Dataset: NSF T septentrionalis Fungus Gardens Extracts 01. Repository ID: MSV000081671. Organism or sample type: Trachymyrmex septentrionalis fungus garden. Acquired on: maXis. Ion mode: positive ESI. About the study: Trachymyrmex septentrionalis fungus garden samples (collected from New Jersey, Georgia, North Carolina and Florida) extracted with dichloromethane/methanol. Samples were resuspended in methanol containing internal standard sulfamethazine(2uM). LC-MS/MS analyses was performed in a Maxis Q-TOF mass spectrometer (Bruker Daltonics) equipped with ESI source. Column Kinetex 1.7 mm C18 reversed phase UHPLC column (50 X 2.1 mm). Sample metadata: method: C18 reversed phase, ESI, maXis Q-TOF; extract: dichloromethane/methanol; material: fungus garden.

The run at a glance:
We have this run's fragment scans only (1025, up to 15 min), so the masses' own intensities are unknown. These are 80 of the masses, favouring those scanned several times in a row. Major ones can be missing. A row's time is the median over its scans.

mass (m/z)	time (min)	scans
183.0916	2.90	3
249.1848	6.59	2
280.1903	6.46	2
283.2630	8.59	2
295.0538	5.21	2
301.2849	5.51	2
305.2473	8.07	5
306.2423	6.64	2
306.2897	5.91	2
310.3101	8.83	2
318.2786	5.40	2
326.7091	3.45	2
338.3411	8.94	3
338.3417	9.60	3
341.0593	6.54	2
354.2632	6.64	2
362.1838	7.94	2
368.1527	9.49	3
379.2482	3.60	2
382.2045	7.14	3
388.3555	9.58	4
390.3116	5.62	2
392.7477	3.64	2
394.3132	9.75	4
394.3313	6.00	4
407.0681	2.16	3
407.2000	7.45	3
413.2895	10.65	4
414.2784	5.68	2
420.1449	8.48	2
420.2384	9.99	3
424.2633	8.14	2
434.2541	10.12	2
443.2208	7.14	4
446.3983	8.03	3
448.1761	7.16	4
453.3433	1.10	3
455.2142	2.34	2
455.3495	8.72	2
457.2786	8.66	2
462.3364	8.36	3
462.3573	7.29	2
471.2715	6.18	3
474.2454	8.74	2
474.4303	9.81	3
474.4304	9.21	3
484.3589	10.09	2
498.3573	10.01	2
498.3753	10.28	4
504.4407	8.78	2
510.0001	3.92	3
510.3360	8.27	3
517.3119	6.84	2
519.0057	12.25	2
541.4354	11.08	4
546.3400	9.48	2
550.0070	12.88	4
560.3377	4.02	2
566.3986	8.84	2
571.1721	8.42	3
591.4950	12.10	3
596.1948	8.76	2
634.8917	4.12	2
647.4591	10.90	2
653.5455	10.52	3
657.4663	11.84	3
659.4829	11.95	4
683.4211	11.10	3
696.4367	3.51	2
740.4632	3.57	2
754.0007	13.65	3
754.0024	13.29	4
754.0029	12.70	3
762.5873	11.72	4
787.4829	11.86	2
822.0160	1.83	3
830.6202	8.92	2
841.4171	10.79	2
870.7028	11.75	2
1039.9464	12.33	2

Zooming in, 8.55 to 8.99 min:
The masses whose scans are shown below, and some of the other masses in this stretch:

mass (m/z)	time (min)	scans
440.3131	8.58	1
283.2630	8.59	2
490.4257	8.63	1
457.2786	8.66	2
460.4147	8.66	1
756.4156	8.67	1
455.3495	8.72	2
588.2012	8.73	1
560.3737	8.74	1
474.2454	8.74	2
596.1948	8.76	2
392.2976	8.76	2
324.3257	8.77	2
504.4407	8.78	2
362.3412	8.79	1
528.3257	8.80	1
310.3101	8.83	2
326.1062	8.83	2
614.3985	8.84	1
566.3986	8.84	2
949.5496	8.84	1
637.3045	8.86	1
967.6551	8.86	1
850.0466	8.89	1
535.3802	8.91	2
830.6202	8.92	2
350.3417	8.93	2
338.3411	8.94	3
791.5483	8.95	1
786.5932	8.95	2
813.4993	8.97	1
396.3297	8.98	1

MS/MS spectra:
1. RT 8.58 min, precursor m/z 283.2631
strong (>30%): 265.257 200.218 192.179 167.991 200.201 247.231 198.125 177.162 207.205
Tentative composition C18H35O2+. Some main peaks are unassigned, so the spectrum may be mixed.

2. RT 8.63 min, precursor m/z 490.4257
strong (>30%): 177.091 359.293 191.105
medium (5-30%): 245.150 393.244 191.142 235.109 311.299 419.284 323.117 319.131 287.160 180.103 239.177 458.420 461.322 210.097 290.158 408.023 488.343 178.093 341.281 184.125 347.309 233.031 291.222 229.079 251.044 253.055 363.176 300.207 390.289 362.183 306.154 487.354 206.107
Tentative composition C31H56NO3+. Some main peaks are unassigned, so the spectrum may be mixed.

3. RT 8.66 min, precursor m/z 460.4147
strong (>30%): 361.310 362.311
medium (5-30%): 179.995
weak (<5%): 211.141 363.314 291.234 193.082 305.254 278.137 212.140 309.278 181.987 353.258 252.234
Composition C30H54NO2+; not identified further.
Peak assignments:
361.310 = C24H41O2+ (C6H13N lost)

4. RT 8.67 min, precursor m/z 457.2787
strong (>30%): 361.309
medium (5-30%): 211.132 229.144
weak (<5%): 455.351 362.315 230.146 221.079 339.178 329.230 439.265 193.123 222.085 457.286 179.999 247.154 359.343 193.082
Tentative composition C24H41O8+. Some main peaks are unassigned, so the spectrum may be mixed.

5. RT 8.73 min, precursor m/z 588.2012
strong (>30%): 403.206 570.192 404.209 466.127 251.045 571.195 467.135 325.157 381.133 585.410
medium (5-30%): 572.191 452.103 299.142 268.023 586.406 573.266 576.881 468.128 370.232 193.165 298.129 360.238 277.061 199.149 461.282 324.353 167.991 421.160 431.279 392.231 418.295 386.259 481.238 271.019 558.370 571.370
Precursor loses H2O to 570.192. Tentative formulas, best first: C28H34N3O9S+, score 0.19. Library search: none.

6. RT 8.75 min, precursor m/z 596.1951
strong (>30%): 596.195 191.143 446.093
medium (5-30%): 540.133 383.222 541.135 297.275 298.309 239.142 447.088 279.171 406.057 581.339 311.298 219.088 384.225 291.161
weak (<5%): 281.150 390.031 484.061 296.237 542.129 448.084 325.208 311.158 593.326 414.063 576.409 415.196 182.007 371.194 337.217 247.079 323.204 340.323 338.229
Precursor loses C4H8 to 540.133. Tentative formulas, best first: C25H35NNaO14+, score 0.10. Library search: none.

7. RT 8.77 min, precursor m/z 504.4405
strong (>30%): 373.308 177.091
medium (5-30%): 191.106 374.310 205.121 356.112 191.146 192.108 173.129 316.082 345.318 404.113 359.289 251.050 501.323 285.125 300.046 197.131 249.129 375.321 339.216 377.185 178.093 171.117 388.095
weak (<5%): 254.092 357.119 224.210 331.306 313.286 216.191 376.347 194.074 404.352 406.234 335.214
Tentative composition C32H58NO3+.
Peak assignments:
171.117 = C13H15+
177.091 = C11H13O2+
191.106 = C12H15O2+
373.308 = C25H41O2+
404.352 = C26H46NO2+

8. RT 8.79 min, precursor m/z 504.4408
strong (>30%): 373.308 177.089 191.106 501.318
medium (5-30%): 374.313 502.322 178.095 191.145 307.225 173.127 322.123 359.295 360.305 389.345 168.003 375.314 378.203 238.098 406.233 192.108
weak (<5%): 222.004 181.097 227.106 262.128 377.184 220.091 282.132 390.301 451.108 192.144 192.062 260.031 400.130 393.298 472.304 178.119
Tentative composition C32H58NO3+.

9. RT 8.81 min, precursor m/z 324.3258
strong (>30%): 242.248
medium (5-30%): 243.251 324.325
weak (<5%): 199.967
Likely formula C21H41NO ([M+H]+, ion C21H42NO+).
Peak assignments:
242.248 = C15H32NO+ (C6H10 lost)
324.325 = precursor
Ranked candidates for C21H41NO [M+H]+:
0.10 CCCCCCCCCCCCCCC(=O)NC1CCCCC1 (in silico)
0.90 not listed

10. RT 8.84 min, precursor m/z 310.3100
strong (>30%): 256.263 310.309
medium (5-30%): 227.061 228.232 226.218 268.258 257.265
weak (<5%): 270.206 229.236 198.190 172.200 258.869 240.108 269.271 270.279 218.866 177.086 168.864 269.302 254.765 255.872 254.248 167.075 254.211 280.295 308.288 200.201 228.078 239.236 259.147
Composition C20H40NO+; not identified further. This scan alone may not settle the call.
Peak assignments:
228.232 = C14H30NO+ (C6H10 lost)
256.263 = C16H34NO+ (C4H6 lost)
310.309 = precursor

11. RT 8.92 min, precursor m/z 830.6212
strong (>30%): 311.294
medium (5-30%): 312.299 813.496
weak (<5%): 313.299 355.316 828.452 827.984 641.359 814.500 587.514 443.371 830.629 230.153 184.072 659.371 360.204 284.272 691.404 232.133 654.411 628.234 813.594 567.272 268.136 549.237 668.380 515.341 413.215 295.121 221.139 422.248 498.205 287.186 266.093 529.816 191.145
Tentative composition C46H89NO9P+. This ion alone may not settle the call.
Peak assignments:
311.294 = C20H39O2+
830.629 = precursor

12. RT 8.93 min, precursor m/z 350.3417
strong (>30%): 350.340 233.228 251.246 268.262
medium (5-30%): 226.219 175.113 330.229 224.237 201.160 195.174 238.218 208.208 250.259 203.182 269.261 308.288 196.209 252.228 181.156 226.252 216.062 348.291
Tentative composition C23H44NO+. This scan alone may not settle the call.

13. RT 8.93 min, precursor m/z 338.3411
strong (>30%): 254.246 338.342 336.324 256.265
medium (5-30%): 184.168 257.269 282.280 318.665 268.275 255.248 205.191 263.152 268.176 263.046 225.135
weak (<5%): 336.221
Composition C22H44NO+; not identified further. This scan alone may not settle the call.

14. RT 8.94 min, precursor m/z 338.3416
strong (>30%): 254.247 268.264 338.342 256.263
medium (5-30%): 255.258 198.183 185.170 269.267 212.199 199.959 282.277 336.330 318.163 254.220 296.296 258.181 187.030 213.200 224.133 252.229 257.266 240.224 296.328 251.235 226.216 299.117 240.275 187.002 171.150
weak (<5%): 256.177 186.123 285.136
Tentative composition C22H44NO+.

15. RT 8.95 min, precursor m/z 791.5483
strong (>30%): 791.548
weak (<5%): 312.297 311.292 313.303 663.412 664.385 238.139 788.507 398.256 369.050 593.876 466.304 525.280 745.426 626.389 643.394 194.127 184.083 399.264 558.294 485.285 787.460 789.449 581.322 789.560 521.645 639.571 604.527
Composition C40H80NaO13+; not identified further. This ion alone may not settle the call.

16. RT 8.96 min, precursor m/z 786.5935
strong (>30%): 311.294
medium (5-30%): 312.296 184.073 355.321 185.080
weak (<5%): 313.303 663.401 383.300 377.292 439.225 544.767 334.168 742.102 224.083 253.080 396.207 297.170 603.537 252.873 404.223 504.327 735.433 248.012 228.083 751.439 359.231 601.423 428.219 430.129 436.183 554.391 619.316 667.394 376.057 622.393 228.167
[M+NH4]+ of C40H80O13; a weak lead is CCCCCCCCCCCCCCCCCC(=O)OCCOCCOCCOCCOCCOCCOCCOCCOCCOCCOCCO or something close to it. This scan alone may not settle the call.
Peak assignments:
311.294 = C20H39O2+
355.321 = C22H43O3+

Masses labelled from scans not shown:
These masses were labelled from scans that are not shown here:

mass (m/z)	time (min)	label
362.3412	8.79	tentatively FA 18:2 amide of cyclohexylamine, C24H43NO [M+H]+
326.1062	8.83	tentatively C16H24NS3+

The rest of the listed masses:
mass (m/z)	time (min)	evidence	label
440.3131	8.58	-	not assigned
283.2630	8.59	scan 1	tentatively C18H35O2+ (the spectrum may be mixed)
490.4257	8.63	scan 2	tentatively C31H56NO3+ (the spectrum may be mixed)
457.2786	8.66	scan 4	tentatively C24H41O8+ (the spectrum may be mixed)
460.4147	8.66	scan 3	C30H54NO2+
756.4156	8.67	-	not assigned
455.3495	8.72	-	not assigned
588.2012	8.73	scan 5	not assigned
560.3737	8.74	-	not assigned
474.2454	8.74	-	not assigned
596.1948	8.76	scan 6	not assigned
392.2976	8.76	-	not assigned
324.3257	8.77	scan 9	probably C21H41NO [M+H]+
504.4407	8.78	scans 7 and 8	tentatively C32H58NO3+
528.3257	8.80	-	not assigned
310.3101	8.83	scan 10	probably C20H40NO+
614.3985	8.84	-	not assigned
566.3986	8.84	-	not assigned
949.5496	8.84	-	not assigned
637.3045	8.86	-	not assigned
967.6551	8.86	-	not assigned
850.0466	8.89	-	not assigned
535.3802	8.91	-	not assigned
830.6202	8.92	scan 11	tentatively C46H89NO9P+
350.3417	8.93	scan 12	tentatively C23H44NO+
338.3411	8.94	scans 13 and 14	probably C22H44NO+
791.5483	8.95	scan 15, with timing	probably [M+Na]+ of the molecule that gives 786.5932 (C40H80O13), usually a lab contaminant
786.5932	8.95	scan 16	tentatively CCCCCCCCCCCCCCCCCC(=O)OCCOCCOCCOCCOCCOCCOCCOCCOCCOCCOCCO or an isomer, C40H80O13 [M+NH4]+, usually a lab contaminant
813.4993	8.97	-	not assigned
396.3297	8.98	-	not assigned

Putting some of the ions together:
- At 8.95 min, 2 masses probably come from one molecule, tentatively CCCCCCCCCCCCCCCCCC(=O)OCCOCCOCCOCCOCCOCCOCCOCCOCCOCCOCCO or an isomer (C40H80O13), usually a lab contaminant: 786.5932 [M+NH4]+ and 791.5483 [M+Na]+.